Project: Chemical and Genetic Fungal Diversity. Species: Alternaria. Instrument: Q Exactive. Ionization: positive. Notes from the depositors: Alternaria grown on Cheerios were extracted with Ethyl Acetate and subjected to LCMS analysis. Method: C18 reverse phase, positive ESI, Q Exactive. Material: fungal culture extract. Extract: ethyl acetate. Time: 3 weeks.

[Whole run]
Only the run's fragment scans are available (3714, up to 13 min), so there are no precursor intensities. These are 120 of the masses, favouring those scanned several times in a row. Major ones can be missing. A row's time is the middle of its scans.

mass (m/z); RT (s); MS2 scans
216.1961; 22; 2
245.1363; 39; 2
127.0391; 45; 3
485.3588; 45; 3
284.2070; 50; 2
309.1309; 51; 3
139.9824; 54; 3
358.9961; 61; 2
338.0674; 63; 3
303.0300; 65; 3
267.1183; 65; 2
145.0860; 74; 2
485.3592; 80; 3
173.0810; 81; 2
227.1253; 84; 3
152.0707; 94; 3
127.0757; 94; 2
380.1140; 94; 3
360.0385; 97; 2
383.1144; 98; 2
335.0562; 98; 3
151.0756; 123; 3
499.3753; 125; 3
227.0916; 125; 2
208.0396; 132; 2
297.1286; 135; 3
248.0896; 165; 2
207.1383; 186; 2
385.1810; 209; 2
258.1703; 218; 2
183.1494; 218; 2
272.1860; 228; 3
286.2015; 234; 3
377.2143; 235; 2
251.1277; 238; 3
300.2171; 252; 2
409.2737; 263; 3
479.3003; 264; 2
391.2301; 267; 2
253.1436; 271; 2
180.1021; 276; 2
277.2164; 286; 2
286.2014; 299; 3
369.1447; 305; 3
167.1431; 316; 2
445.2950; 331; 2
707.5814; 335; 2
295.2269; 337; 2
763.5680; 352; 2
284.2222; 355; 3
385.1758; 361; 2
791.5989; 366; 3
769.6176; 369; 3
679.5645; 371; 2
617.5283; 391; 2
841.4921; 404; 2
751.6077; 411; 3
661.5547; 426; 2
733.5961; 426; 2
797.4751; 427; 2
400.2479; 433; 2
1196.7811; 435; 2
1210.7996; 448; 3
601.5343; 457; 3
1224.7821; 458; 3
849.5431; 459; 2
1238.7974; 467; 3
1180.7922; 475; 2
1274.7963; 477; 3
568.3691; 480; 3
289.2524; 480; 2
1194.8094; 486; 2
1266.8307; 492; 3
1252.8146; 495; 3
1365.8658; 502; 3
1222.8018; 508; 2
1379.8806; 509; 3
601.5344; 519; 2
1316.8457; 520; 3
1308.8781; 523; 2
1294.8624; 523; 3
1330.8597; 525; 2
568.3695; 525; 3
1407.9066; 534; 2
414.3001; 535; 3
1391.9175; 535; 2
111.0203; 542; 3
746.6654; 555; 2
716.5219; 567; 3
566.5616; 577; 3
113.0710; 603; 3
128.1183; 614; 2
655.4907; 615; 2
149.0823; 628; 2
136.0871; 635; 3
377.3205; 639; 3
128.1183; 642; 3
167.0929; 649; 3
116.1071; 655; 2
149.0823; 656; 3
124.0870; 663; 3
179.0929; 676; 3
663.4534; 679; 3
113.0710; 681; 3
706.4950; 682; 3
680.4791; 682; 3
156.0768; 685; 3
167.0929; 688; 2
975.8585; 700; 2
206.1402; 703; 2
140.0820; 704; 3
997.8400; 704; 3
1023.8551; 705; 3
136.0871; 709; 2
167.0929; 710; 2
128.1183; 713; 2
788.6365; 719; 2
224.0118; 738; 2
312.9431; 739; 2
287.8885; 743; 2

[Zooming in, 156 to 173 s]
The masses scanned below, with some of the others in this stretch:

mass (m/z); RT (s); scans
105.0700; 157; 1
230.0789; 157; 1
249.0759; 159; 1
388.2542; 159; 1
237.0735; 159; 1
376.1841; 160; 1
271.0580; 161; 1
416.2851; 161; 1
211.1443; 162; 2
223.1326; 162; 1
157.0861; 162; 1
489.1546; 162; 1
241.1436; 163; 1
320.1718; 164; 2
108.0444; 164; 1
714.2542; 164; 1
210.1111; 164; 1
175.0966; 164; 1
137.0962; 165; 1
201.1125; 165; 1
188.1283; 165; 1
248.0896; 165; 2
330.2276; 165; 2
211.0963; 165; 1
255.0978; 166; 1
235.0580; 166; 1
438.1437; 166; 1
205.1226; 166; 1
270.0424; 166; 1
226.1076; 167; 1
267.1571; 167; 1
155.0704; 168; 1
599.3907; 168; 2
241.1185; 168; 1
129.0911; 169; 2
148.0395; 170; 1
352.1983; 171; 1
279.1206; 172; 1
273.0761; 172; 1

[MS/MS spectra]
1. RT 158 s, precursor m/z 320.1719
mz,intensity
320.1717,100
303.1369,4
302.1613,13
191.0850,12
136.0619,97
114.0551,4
Ion C15H22N5O3+, likely [M+H]+ of C15H21N5O3; structure open. Likely class: Imidazopyrimidines.
Ranked candidates for C15H21N5O3 [M+H]+:
O=C(O)CCCCCCCCC(=O)Nc1ncnc2nc[nH]c12 (in silico), p=14%
other, p=86%
Annotated peaks:
320.1717: C15H22N5O3+ precursor
302.1613: C15H20N5O2+ (loss of H2O)
136.0619: C5H6N5+
114.0551: C5H8NO2+

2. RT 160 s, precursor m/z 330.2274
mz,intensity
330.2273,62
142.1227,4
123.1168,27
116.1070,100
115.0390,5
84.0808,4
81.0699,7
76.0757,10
Ion C17H32NO5+, likely [M+H]+ of C17H31NO5; structure open.
Ranked candidates for C17H31NO5 [M+H]+:
COCCN1C(C)(C)CC(OC(=O)CCCC(=O)O)CC1(C)C (in silico), p=9%
COCCN1C(C)(C)CC(OC(=O)CCC(=O)OC)CC1(C)C (in silico), p=6%
other, p=85%
Annotated peaks:
330.2273: C17H32NO5+ precursor
142.1227: C8H16NO+
116.1070: C6H14NO+
115.0390: C5H7O3+
84.0808: C5H10N+
81.0699: C6H9+
76.0757: C3H10NO+

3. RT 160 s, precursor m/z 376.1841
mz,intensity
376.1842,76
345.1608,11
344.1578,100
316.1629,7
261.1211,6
Ion formula probably C17H27N3NaO5+.
Annotated peaks:
376.1842: C17H27N3NaO5+ precursor
344.1578: C16H23N3NaO4+ (loss of CH4O)
316.1629: C15H23N3NaO3+ (loss of C2H4O2)
261.1211: C12H18N2NaO3+

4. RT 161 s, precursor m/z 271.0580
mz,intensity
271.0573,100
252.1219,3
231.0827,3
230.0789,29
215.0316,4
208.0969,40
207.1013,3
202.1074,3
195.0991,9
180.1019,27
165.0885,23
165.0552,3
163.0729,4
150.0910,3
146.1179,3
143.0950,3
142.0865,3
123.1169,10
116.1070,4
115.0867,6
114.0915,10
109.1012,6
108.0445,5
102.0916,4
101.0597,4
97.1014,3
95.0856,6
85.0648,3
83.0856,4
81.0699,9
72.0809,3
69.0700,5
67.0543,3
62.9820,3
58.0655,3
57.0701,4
Ion formula C13H12NaO5+; adduct and structure open. This ion alone may not settle the call.

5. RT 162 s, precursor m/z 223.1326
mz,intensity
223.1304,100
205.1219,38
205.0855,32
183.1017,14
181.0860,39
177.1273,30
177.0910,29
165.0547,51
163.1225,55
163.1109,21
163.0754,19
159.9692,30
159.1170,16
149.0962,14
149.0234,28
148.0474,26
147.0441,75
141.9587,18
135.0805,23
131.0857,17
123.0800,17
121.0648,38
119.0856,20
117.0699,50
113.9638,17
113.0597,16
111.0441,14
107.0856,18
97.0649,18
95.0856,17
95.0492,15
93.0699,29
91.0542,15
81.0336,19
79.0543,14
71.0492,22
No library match. Formula: undetermined. Losses from the precursor: H2O to 205.1219, C3H6 to 181.0860, CH2O2 to 177.1273, C2H6O to 177.0910. Fragments with one fitting formula: 163.1225 C10H15N2+, 159.1170 C12H15+, 149.0962 C10H13O+, 135.0805 C9H11O+, 131.0857 C10H11+, 121.0648 C8H9O+, 119.0856 C9H11+, 117.0699 C9H9+, 113.0597 C6H9O2+, 111.0441 C6H7O2+, 107.0856 C8H11+, 97.0649 C6H9O+, 95.0856 C7H11+, 95.0492 C6H7O+, 93.0699 C7H9+, 91.0542 C7H7+, 81.0336 C5H5O+, 79.0543 C6H7+, 71.0492 C4H7O+. Possible markers: 91.0542 (benzyl or tropylium).

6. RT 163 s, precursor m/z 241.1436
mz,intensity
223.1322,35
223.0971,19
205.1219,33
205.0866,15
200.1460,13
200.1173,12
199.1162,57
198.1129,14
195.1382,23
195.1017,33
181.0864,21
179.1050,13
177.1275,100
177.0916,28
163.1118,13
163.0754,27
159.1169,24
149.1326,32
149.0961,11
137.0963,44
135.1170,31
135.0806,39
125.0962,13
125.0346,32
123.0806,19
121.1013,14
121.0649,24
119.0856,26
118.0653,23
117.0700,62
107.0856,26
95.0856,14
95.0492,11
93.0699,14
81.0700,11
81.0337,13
Ion C13H21O4+, likely [M+H]+ of C13H20O4; structure open.
Annotated peaks:
223.1322: C13H19O3+ (loss of H2O)
205.1219: C13H17O2+ (loss of 2 H2O)
195.1382: C12H19O2+ (loss of CH2O2)
195.1017: C11H15O3+ (loss of C2H6O)
181.0864: C10H13O3+ (loss of C3H8O)
177.1275: C12H17O+ (loss of CH2O2 + H2O)
177.0916: C11H13O2+
163.1118: C11H15O+ (loss of C2H6O3)
163.0754: C10H11O2+
159.1169: C12H15+
149.1326: C11H17+ (loss of C2H4O4)
149.0961: C10H13O+ (loss of C3H8O3)
137.0963: C9H13O+
135.0806: C9H11O+
125.0962: C8H13O+
123.0806: C8H11O+
121.0649: C8H9O+
119.0856: C9H11+
117.0700: C9H9+
107.0856: C8H11+
95.0856: C7H11+
95.0492: C6H7O+
93.0699: C7H9+
81.0700: C6H9+
81.0337: C5H5O+

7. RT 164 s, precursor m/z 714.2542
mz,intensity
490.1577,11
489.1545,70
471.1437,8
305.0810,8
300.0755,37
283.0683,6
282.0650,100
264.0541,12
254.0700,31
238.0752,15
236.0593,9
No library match. Ranked ion formulas (unconfirmed): C31H44N3O14S+, score 0.24.

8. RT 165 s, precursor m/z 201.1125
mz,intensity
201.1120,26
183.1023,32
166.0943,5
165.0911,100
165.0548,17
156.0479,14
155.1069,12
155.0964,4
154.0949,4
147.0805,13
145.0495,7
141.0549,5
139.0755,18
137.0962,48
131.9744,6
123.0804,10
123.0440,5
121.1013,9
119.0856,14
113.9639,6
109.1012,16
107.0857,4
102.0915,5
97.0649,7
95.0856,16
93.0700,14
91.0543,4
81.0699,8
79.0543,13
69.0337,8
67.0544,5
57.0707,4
Ion formula C10H17O4+; adduct and structure open.
Annotated peaks:
201.1120: C10H17O4+ precursor
183.1023: C10H15O3+ (loss of H2O)
165.0911: C10H13O2+ (loss of 2 H2O)
155.1069: C9H15O2+ (loss of CH2O2)
147.0805: C10H11O+ (loss of 3 H2O)
145.0495: C6H9O4+ (loss of C4H8)
141.0549: C7H9O3+ (loss of C3H8O)
139.0755: C8H11O2+ (loss of C2H6O2)
137.0962: C9H13O+ (loss of CH2O2 + H2O)
123.0804: C8H11O+ (loss of C2H6O3)
123.0440: C7H7O2+
119.0856: C9H11+
109.1012: C8H13+ (loss of C2H4O4)
107.0857: C8H11+ (loss of C2H6O4)
97.0649: C6H9O+
95.0856: C7H11+
93.0700: C7H9+
91.0543: C7H7+
81.0699: C6H9+
79.0543: C6H7+
69.0337: C4H5O+
67.0544: C5H7+
57.0707: C4H9+

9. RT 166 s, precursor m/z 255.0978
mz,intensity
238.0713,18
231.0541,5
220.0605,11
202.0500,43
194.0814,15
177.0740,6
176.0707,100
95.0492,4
Ion formula C11H15N2O5+; adduct and structure open.
Annotated peaks:
238.0713: C11H12NO5+ (loss of NH3)
220.0605: C11H10NO4+ (loss of H2O + NH3)
202.0500: C11H8NO3+ (loss of 2 H2O + NH3)
194.0814: C10H12NO3+ (loss of CH3NO2)
176.0707: C10H10NO2+ (loss of CH5NO3)
95.0492: C6H7O+

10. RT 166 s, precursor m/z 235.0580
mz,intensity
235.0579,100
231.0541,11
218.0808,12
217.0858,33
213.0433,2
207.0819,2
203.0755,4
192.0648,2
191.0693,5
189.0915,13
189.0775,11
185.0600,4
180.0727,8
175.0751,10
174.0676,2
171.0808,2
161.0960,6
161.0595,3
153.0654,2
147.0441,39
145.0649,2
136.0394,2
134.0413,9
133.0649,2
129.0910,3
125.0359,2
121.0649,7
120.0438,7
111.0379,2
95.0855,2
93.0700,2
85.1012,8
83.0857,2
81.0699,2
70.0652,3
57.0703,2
Ion formula C10H12NaO5+; adduct and structure open. This ion alone may not settle the call.

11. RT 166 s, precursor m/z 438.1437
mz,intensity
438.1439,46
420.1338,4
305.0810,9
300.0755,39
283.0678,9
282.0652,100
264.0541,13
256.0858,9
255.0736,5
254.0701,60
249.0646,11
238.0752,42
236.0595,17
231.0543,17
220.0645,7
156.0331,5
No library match. Formula: undetermined.

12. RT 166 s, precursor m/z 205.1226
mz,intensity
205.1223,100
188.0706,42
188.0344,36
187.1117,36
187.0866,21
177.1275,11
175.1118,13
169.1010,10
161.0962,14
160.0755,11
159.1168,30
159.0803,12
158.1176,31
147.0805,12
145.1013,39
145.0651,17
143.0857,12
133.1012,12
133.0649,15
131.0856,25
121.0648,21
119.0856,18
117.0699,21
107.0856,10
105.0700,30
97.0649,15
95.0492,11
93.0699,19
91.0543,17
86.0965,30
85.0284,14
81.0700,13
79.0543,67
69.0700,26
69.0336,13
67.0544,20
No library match. Formula: undetermined. Losses from the precursor: H2O to 187.1117, CH2O to 175.1118, CH2O2 to 159.1168, C2H4O2 to 145.1013. Fragments with one fitting formula: 159.1168 C12H15+, 145.1013 C11H13+, 143.0857 C11H11+, 131.0856 C10H11+, 121.0648 C8H9O+, 119.0856 C9H11+, 117.0699 C9H9+, 107.0856 C8H11+, 105.0700 C8H9+, 97.0649 C6H9O+, 95.0492 C6H7O+, 93.0699 C7H9+, 91.0543 C7H7+, 86.0965 C5H12N+, 85.0284 C4H5O2+, 81.0700 C6H9+, 79.0543 C6H7+, 69.0700 C5H9+, 69.0336 C4H5O+, 67.0544 C5H7+. Possible markers: 91.0543 (benzyl or tropylium), 86.0965 (leucine or isoleucine immonium).

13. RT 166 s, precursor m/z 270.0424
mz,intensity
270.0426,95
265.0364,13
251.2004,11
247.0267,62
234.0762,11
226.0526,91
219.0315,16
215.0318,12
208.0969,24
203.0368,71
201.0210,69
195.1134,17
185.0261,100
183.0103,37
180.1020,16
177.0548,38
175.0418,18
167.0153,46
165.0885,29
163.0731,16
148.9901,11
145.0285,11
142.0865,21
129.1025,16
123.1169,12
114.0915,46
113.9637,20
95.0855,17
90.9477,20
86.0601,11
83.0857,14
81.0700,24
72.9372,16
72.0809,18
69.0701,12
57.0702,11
Probably not a sample metabolite as such: iron adduct ion, FeC10H16NO4+.

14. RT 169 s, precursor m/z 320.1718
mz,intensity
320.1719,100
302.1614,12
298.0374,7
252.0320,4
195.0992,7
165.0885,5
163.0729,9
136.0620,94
Ion formula probably C15H22N5O3+.
Ranked candidates for C15H21N5O3 [M+H]+:
O=C(O)CCCCCCCCC(=O)Nc1ncnc2nc[nH]c12 (in silico), p=15%
other, p=85%
Annotated peaks:
320.1719: C15H22N5O3+ precursor
302.1614: C15H20N5O2+ (loss of H2O)
136.0620: C5H6N5+

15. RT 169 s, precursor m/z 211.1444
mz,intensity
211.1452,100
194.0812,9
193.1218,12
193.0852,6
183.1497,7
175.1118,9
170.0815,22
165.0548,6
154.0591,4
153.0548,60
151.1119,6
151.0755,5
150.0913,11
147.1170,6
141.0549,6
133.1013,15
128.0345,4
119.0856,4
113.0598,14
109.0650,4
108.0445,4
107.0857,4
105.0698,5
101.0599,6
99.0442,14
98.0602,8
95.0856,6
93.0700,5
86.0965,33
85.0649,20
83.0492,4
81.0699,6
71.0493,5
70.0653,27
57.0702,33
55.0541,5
Ion C11H19N2O2+, likely [M+H]+ of C11H18N2O2; structure open.
Ranked candidates for C11H18N2O2 [M+H]+:
Cyclo(proline-leucine), CC(C)CC1NC(=O)C2CCCN2C1=O, p=27%
CC(C)CC1C(=O)NC2CCCN2C1=O, p=4%
other, p=69%
Annotated peaks:
211.1452: C11H19N2O2+ precursor
183.1497: C10H19N2O+ (loss of CO)
151.1119: C10H15O+ (loss of CH4N2O)
151.0755: C9H11O2+ (loss of C2H8N2)
150.0913: C9H12NO+ (loss of C2H7NO)
119.0856: C9H11+ (loss of C2H8N2O2)
113.0598: C6H9O2+ (loss of C5H10N2)
109.0650: C7H9O+
108.0445: C6H6NO+
107.0857: C8H11+
105.0698: C8H9+
101.0599: C5H9O2+
99.0442: C5H7O2+
98.0602: C5H8NO+
95.0856: C7H11+
93.0700: C7H9+
86.0965: C5H12N+
85.0649: C5H9O+
83.0492: C5H7O+
81.0699: C6H9+
71.0493: C4H7O+
70.0653: C4H8N+
57.0702: C4H9+
55.0541: C4H7+

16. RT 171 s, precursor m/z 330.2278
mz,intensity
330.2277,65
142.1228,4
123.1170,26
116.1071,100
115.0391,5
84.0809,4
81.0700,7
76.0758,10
Ion C17H32NO5+, likely [M+H]+ of C17H31NO5; structure open. Likely class: Fatty Acyls.
Ranked candidates for C17H31NO5 [M+H]+:
COCCN1C(C)(C)CC(OC(=O)CCCC(=O)O)CC1(C)C (in silico), p=9%
COCCN1C(C)(C)CC(OC(=O)CCC(=O)OC)CC1(C)C (in silico), p=6%
other, p=85%
Annotated peaks:
330.2277: C17H32NO5+ precursor
142.1228: C8H16NO+
116.1071: C6H14NO+
115.0391: C5H7O3+
84.0809: C5H10N+
81.0700: C6H9+
76.0758: C3H10NO+

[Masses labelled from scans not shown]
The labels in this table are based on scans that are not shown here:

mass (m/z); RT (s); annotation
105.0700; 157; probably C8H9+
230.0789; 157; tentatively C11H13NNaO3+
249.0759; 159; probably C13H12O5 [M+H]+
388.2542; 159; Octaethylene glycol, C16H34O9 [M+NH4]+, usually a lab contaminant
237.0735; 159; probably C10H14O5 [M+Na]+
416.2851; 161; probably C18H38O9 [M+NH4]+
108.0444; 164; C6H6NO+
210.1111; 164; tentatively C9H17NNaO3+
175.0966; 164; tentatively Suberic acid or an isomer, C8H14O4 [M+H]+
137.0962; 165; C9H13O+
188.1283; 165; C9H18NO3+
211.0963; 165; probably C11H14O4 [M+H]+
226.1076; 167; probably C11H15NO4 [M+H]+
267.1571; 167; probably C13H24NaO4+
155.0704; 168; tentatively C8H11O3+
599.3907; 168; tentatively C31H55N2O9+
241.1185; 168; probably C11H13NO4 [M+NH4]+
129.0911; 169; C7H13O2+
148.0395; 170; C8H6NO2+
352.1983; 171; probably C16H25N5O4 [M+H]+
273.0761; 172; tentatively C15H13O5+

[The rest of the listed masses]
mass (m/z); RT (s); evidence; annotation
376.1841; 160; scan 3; tentatively C17H27N3NaO5+
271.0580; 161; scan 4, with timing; probably [M+Na]+ of the molecule that gives 249.0759 (C13H12O5)
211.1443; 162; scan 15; probably C11H18N2O2 [M+H]+
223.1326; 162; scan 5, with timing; probably [M+H-H2O]+ of the molecule that gives 241.1436 (C13H20O4)
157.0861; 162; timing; probably [M+H-H2O]+ of the molecule that gives 175.0966 (tentatively Suberic acid or an isomer)
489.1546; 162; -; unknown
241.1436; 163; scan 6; probably C13H20O4 [M+H]+
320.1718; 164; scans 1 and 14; probably C15H21N5O3 [M+H]+
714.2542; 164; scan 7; unknown
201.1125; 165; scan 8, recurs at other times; C10H17O4+ (perhaps background, or a peak's tail)
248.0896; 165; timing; probably [M+Na]+ of the molecule that gives 226.1076 (C11H15NO4)
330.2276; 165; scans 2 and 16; probably C17H31NO5 [M+H]+
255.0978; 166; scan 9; C11H15N2O5+
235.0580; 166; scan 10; probably C10H12NaO5+
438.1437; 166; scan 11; unknown
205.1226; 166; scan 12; unknown
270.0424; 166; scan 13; probably an iron adduct ion
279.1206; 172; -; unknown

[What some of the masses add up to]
- At 159 s, 2 masses probably come from one molecule, C13H12O5: 249.0759 [M+H]+ and 271.0580 [M+Na]+.
- At 163 s, 2 masses probably come from one molecule, C13H20O4: 241.1436 [M+H]+ and 223.1326 [M+H-H2O]+.
- At 164 s, 2 masses probably come from one molecule, tentatively Suberic acid or an isomer (C8H14O4): 175.0966 [M+H]+ and 157.0861 [M+H-H2O]+.
- At 167 s, 2 masses probably come from one molecule, C11H15NO4: 226.1076 [M+H]+ and 248.0896 [M+Na]+.